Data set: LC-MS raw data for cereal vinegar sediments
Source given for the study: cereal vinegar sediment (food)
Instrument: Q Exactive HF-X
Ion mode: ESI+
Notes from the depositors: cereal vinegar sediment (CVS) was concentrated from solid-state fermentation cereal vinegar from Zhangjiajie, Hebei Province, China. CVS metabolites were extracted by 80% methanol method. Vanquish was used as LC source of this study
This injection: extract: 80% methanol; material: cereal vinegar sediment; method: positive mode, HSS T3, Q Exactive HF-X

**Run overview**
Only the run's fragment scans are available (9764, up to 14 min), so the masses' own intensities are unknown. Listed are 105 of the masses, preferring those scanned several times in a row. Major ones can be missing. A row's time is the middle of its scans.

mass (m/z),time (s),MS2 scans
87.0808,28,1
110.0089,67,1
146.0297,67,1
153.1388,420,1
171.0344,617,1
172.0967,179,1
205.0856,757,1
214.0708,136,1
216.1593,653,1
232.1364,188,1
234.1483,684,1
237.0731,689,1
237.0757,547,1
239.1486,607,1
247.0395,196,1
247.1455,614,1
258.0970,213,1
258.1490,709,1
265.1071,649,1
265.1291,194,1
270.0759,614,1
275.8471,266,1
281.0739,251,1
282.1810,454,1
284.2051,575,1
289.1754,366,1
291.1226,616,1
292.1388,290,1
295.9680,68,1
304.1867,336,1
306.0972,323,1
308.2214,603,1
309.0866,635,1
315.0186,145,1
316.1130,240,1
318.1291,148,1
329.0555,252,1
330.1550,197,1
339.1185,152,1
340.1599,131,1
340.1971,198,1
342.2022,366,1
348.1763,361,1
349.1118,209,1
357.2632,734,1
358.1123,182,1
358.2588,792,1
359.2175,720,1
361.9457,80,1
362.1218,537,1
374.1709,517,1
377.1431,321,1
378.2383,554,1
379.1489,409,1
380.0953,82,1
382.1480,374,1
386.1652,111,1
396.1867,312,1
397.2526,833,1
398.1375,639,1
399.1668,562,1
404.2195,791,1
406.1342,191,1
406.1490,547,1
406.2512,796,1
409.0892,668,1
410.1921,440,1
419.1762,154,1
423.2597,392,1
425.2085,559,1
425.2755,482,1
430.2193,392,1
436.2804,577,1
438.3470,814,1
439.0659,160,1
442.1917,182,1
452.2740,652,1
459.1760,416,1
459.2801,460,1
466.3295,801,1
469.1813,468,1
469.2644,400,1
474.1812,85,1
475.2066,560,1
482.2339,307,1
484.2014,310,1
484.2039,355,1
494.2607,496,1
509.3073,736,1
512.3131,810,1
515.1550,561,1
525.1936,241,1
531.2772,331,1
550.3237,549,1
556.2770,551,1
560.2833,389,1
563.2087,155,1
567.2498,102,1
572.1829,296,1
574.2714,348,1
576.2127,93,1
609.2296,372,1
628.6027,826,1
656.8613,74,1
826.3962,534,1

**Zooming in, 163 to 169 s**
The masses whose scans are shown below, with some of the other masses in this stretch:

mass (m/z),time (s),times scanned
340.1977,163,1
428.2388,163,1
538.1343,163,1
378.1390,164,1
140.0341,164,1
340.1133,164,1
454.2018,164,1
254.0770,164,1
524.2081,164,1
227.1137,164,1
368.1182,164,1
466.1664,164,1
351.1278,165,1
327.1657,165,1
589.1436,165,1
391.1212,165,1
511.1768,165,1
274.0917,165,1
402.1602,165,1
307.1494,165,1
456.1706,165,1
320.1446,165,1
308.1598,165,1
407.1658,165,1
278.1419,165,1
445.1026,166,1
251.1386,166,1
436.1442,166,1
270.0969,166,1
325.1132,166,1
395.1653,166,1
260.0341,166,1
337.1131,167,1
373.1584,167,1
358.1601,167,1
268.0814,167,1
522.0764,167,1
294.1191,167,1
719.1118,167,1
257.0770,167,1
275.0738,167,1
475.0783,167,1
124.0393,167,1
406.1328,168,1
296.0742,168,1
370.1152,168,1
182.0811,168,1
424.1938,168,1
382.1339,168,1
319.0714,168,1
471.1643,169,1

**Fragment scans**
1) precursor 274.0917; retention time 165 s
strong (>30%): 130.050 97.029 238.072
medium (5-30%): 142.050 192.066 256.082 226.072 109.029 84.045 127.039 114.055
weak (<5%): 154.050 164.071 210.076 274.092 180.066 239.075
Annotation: Ion formula C11H16NO7+; adduct and structure open. Confidence 0.99. Class: Carboxylic acids and derivatives.
Fragment ions:
- 84.045 = C4H6NO+
- 97.029 = C5H5O2+
- 109.029 = C6H5O2+
- 114.055 = C5H8NO2+
- 127.039 = C6H7O3+
- 130.050 = C5H8NO3+
- 142.050 = C6H8NO3+
- 154.050 = C7H8NO3+
- 164.071 = C9H10NO2+
- 192.066 = C10H10NO3+
- 226.072 = C10H12NO5+
- 238.072 = C11H12NO5+
- 256.082 = C11H14NO6+
- 274.092 = C11H16NO7+ precursor

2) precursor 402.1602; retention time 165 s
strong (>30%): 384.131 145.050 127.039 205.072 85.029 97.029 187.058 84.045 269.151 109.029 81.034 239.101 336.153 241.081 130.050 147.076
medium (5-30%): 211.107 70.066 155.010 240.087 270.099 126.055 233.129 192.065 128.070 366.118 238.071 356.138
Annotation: Ion formula C14H28NO12+; adduct and structure open. Confidence 0.93.
Fragment ions:
- 81.034 = C5H5O+
- 85.029 = C4H5O2+
- 97.029 = C5H5O2+
- 109.029 = C6H5O2+
- 127.039 = C6H7O3+
- 145.050 = C6H9O4+
- 205.072 = C8H13O6+
- 238.071 = C11H12NO5+
- 240.087 = C11H14NO5+
- 270.099 = C12H16NO6+
- 366.118 = C14H22O11+•

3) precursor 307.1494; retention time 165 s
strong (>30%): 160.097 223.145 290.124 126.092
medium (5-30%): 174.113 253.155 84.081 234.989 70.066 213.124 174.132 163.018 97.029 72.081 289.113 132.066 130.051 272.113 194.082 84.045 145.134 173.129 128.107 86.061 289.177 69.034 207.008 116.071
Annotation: Best ion formula, uncertain: C12H23N2O7+. Confidence 0.72.
Fragment ions:
- 69.034 = C4H5O+
- 70.066 = C4H8N+
- 72.081 = C4H10N+
- 84.045 = C4H6NO+
- 84.081 = C5H10N+
- 86.061 = C4H8NO+
- 97.029 = C5H5O2+
- 116.071 = C5H10NO2+
- 126.092 = C7H12NO+
- 128.107 = C7H14NO+
- 130.051 = C5H8NO3+
- 132.066 = C5H10NO3+
- 145.134 = C7H17N2O+
- 160.097 = C7H14NO3+
- 173.129 = C8H17N2O2+
- 174.113 = C8H16NO3+
- 194.082 = C10H12NO3+
- 213.124 = C10H17N2O3+
- 290.124 = C12H20NO7+

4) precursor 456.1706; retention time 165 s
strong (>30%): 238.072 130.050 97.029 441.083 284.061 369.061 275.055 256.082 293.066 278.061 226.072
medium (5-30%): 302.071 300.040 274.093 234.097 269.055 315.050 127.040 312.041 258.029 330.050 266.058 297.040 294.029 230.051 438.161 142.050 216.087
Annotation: Ion formula C17H30NO13+; adduct and structure open.

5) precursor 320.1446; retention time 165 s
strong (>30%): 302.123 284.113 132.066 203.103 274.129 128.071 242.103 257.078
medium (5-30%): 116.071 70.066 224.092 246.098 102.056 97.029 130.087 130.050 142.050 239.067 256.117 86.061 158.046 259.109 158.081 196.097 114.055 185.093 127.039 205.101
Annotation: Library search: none. Formula: undetermined. By mass alone: 158.081 C7H12NO3+, 158.046 C6H8NO4+, 142.050 C6H8NO3+, 132.066 C5H10NO3+, 130.087 C6H12NO2+, 130.050 C5H8NO3+, 128.071 C6H10NO2+, 116.071 C5H10NO2+, 114.055 C5H8NO2+, 102.056 C4H8NO2+, 97.029 C5H5O2+, 86.061 C4H8NO+, 70.066 C4H8N+. Commonly read as 70.066 (proline immonium), though other structures fit.

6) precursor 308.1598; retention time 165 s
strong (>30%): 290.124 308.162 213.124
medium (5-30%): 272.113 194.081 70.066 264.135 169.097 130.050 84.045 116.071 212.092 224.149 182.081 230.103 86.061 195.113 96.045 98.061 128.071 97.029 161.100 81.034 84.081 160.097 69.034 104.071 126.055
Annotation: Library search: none. Formula: undetermined. By mass alone: 160.097 C7H14NO3+, 130.050 C5H8NO3+, 128.071 C6H10NO2+, 126.055 C6H8NO2+, 116.071 C5H10NO2+, 104.071 C4H10NO2+, 98.061 C5H8NO+, 97.029 C5H5O2+, 96.045 C5H6NO+, 86.061 C4H8NO+, 84.081 C5H10N+, 84.045 C4H6NO+, 81.034 C5H5O+, 70.066 C4H8N+, 69.034 C4H5O+. Commonly read as 84.045 (glutamate or glutamine fragment), 70.066 (proline immonium), though other structures fit.

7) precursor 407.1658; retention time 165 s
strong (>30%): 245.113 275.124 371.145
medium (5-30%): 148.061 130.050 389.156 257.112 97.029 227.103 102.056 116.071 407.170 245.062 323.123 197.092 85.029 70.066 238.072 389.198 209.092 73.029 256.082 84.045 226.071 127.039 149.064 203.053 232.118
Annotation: C16H27N2O10+; most likely C16H26N2O10 as [M+H]+. No structure assigned. Confidence 0.72.
Fragment ions:
- 70.066 = C4H8N+
- 73.029 = C3H5O2+
- 84.045 = C4H6NO+
- 85.029 = C4H5O2+
- 97.029 = C5H5O2+
- 102.056 = C4H8NO2+
- 116.071 = C5H10NO2+
- 127.039 = C6H7O3+
- 130.050 = C5H8NO3+
- 148.061 = C5H10NO4+
- 197.092 = C9H13N2O3+
- 203.053 = C3H11N2O8+
- 209.092 = C10H13N2O3+
- 227.103 = C10H15N2O4+
- 232.118 = C10H18NO5+
- 245.062 = C5H13N2O9+
- 245.113 = C10H17N2O5+
- 256.082 = C11H14NO6+
- 275.124 = C11H19N2O6+
- 389.156 = C16H25N2O9+
- 407.170 = C16H27N2O10+ precursor

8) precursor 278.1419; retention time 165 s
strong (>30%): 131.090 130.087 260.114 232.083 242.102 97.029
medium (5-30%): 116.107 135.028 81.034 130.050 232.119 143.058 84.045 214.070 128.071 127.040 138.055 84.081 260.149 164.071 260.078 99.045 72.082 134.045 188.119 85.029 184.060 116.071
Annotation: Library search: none. Formula: undetermined. By mass alone: 130.087 C6H12NO2+, 130.050 C5H8NO3+, 128.071 C6H10NO2+, 116.107 C6H14NO+, 116.071 C5H10NO2+, 99.045 C5H7O2+, 85.029 C4H5O2+, 84.081 C5H10N+, 84.045 C4H6NO+, 72.082 C4H10N+. Commonly read as 84.045 (glutamate or glutamine fragment), though other structures fit.

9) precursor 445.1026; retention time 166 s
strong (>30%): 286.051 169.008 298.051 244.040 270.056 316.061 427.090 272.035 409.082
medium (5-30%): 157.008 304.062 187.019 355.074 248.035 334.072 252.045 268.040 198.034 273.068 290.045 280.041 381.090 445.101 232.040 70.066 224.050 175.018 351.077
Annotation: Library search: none. Tentative formulas, best first: C16H21N4O9S+ 0.30. Losses from the precursor: C5H7NO3 to 316.061. By mass alone: 70.066 C4H8N+.

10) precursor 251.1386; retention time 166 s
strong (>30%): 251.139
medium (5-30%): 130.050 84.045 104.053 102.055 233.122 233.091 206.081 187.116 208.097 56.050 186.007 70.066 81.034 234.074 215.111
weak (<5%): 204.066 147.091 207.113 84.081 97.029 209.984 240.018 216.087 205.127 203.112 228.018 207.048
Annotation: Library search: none. Formula: undetermined. Losses from the precursor: C2H7N to 206.081. By mass alone: 130.050 C5H8NO3+, 102.055 C4H8NO2+, 97.029 C5H5O2+, 84.081 C5H10N+, 84.045 C4H6NO+, 81.034 C5H5O+, 70.066 C4H8N+, 56.050 C3H6N+. Commonly read as 84.081 (lysine or pipecolate immonium), 84.045 (glutamate or glutamine fragment), 70.066 (proline immonium), though other structures fit.

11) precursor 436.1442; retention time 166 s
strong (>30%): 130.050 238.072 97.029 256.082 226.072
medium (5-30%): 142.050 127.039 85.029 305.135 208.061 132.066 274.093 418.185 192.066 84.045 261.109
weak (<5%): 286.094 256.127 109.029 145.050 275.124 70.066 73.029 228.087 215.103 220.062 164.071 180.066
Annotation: Ion formula C17H26NO12+; adduct and structure open. Confidence 0.94.
Fragment ions:
- 84.045 = C4H6NO+
- 85.029 = C4H5O2+
- 97.029 = C5H5O2+
- 109.029 = C6H5O2+
- 127.039 = C6H7O3+
- 130.050 = C5H8NO3+
- 132.066 = C5H10NO3+
- 142.050 = C6H8NO3+
- 192.066 = C10H10NO3+
- 208.061 = C10H10NO4+
- 226.072 = C10H12NO5+
- 238.072 = C11H12NO5+
- 256.082 = C11H14NO6+
- 274.093 = C11H16NO7+
- 286.094 = C12H16NO7+

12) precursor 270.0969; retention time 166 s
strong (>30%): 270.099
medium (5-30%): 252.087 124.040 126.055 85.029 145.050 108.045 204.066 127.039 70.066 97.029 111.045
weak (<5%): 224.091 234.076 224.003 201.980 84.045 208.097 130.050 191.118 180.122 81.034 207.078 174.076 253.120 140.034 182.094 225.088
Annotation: Ion formula C12H16NO6+; adduct and structure open. Confidence 1.00.
Fragment ions:
- 70.066 = C4H8N+
- 81.034 = C5H5O+
- 84.045 = C4H6NO+
- 85.029 = C4H5O2+
- 97.029 = C5H5O2+
- 108.045 = C6H6NO+
- 111.045 = C6H7O2+
- 124.040 = C6H6NO2+
- 126.055 = C6H8NO2+
- 127.039 = C6H7O3+
- 130.050 = C5H8NO3+
- 140.034 = C6H6NO3+
- 145.050 = C6H9O4+
- 174.076 = C7H12NO4+
- 204.066 = C11H10NO3+
- 208.097 = C11H14NO3+
- 252.087 = C12H14NO5+
- 270.099 = C12H16NO6+ precursor

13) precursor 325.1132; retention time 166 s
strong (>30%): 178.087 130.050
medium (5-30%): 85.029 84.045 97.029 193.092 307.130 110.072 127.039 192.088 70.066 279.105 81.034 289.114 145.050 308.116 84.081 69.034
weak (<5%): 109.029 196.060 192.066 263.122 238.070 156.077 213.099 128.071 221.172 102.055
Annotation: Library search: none. Formula: undetermined. By mass alone: 130.050 C5H8NO3+, 110.072 C5H8N3+, 97.029 C5H5O2+, 85.029 C4H5O2+, 84.081 C5H10N+, 84.045 C4H6NO+, 81.034 C5H5O+, 70.066 C4H8N+, 69.034 C4H5O+. Commonly read as 84.045 (glutamate or glutamine fragment), though other structures fit.

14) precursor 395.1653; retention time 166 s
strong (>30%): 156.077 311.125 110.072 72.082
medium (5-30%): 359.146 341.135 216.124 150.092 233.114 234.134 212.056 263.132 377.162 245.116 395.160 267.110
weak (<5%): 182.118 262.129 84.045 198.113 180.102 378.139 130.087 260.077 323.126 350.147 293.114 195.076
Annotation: C15H27N2O10+; most likely C15H26N2O10 as [M+H]+. No structure assigned. Confidence 0.90.
Possible structures for C15H26N2O10 [M+H]+ (probability):
- CC(C)C(NCC1(O)OCC(O)C(O)C1O)C(=O)NC(CC(=O)O)C(=O)O, p=0.15
- something else, p=0.85
Fragment ions:
- 72.082 = C4H10N+
- 84.045 = C4H6NO+
- 150.092 = C9H12NO+
- 180.102 = C10H14NO2+
- 182.118 = C10H16NO2+
- 198.113 = C10H16NO3+
- 212.056 = C9H10NO5+
- 216.124 = C10H18NO4+
- 233.114 = C9H17N2O5+
- 234.134 = C10H20NO5+
- 262.129 = C11H20NO6+
- 311.125 = C14H19N2O6+
- 341.135 = C15H21N2O7+
- 359.146 = C15H23N2O8+

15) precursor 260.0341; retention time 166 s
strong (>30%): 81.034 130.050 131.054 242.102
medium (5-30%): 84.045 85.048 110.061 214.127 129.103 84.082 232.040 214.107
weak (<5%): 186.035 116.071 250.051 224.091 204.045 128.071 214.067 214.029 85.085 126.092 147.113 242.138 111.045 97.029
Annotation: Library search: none. Formula: undetermined. By mass alone: 130.050 C5H8NO3+, 110.061 C6H8NO+, 84.082 C5H10N+, 84.045 C4H6NO+, 81.034 C5H5O+. Commonly read as 84.045 (glutamate or glutamine fragment), though other structures fit.

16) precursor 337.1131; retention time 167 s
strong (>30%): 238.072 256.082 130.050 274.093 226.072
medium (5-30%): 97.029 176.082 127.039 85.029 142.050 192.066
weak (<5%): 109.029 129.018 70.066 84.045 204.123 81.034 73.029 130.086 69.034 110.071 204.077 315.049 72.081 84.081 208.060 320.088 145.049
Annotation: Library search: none. Tentative formulas, best first: C14H17N4O6+ 0.31. By mass alone: 142.050 C6H8NO3+, 130.050 C5H8NO3+, 127.039 C6H7O3+, 97.029 C5H5O2+, 85.029 C4H5O2+.

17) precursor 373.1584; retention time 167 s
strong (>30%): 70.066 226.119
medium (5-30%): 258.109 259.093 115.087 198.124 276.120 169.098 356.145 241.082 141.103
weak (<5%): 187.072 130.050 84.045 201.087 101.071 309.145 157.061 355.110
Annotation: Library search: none. Formula: undetermined. By mass alone: 169.098 C8H13N2O2+, 141.103 C7H13N2O+, 115.087 C5H11N2O+, 70.066 C4H8N+. Commonly read as 70.066 (proline immonium), though other structures fit.

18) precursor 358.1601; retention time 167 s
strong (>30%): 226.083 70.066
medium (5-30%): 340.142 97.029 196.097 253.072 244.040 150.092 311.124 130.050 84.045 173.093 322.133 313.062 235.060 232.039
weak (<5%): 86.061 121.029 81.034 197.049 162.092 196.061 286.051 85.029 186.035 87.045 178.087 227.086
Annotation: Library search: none. Tentative formulas, best first: C15H24N3O7+ 0.71. Top candidate: [M+H]+ of C15H23N3O7. If C15H24N3O7+: peaks explained: 311.124 C14H19N2O6+, 253.072 C12H13O6+, 235.060 C12H11O5+, 226.083 C9H12N3O4+, 196.097 C10H14NO3+, 196.061 C9H10NO4+, 173.093 C7H13N2O3+, 162.092 C10H12NO+, 150.092 C9H12NO+, 130.050 C5H8NO3+, 121.029 C7H5O2+, 97.029 C5H5O2+, 87.045 C4H7O2+, 86.061 C4H8NO+, 85.029 C4H5O2+, 84.045 C4H6NO+, 81.034 C5H5O+, 70.066 C4H8N+.

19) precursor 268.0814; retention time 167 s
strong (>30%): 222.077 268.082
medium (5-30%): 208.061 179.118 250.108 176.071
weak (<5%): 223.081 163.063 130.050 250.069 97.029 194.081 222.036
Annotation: C12H14NO6+; most likely C12H13NO6 as [M+H]+. No structure assigned. Confidence 0.96.
Fragment ions:
- 176.071 = C10H10NO2+
- 208.061 = C10H10NO4+
- 222.077 = C11H12NO4+
- 268.082 = C12H14NO6+ precursor

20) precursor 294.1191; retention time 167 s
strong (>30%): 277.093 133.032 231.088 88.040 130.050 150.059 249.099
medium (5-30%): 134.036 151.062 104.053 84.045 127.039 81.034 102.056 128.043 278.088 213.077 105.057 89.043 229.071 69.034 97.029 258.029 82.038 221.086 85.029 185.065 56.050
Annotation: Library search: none. Tentative formulas, best first: C12H24NO3S2+ 0.63. Top candidate: [M+H]+ of C12H23NO3S2. If C12H24NO3S2+: assigned ions: 277.093 C12H21O3S2+, 249.099 C11H21O2S2+, 231.088 C11H19OS2+, 213.077 C11H17S2+, 185.065 C9H13O2S+, 151.062 C6H15S2+, 150.059 C5H12NO2S+, 133.032 C5H9O2S+, 130.050 C5H8NO3+, 127.039 C6H7O3+, 104.053 C4H10NS+, 102.056 C4H8NO2+, 97.029 C5H5O2+, 88.040 C3H6NO2+, 85.029 C4H5O2+, 84.045 C4H6NO+, 81.034 C5H5O+, 69.034 C4H5O+, 56.050 C3H6N+. Losses from the precursor: NH3 to 277.093, CH3NO to 249.099.

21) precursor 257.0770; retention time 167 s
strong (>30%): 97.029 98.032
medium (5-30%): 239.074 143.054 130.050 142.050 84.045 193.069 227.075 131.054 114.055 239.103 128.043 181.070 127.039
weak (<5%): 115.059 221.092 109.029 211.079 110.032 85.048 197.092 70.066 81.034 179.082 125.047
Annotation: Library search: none. Formula: undetermined. By mass alone: 142.050 C6H8NO3+, 130.050 C5H8NO3+, 127.039 C6H7O3+, 114.055 C5H8NO2+, 97.029 C5H5O2+, 84.045 C4H6NO+.

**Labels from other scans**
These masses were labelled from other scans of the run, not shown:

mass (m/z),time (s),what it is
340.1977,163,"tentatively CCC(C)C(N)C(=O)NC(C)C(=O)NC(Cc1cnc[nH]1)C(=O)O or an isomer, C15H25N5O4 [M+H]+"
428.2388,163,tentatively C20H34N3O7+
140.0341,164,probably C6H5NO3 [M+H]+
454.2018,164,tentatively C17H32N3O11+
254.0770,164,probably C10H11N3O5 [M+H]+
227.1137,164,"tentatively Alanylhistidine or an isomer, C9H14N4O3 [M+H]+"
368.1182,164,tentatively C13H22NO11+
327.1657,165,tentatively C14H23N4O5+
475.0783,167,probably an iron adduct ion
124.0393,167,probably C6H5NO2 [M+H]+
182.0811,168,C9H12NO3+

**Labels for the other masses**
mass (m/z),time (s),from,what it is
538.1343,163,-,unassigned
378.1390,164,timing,probably [M+H-NH3]+ of the molecule that gives 395.1653 (C15H26N2O10)
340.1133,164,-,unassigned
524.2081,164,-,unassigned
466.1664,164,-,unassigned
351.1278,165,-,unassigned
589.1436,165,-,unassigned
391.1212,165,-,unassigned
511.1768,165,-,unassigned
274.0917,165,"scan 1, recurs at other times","C11H16NO7+ (perhaps background, or a peak's tail)"
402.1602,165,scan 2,C14H28NO12+
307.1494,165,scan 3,tentatively C12H23N2O7+
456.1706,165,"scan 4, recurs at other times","probably C17H30NO13+ (perhaps background, or a peak's tail)"
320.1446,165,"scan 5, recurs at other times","unassigned (perhaps background, or a peak's tail)"
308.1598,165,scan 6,unassigned
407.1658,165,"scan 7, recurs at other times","probably C16H26N2O10 [M+H]+ (perhaps background, or a peak's tail)"
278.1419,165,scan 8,unassigned
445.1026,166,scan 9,unassigned
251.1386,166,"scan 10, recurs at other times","unassigned (perhaps background, or a peak's tail)"
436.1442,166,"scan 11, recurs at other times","C17H26NO12+ (perhaps background, or a peak's tail)"
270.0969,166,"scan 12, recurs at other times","C12H16NO6+ (perhaps background, or a peak's tail)"
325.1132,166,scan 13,unassigned
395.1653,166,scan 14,probably C15H26N2O10 [M+H]+
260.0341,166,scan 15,unassigned
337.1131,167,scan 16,unassigned
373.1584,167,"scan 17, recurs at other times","unassigned (perhaps background, or a peak's tail)"
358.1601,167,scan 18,unassigned
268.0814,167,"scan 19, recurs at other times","probably C12H13NO6 [M+H]+ (perhaps background, or a peak's tail)"
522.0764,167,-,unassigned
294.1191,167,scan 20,unassigned
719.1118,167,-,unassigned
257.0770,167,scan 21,unassigned
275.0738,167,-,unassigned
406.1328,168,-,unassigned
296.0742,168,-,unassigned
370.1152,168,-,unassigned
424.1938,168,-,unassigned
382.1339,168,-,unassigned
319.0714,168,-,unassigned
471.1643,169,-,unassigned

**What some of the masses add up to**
- At 166 s, 2 masses probably come from one molecule, C15H26N2O10: 395.1653 [M+H]+ and 378.1390 [M+H-NH3]+.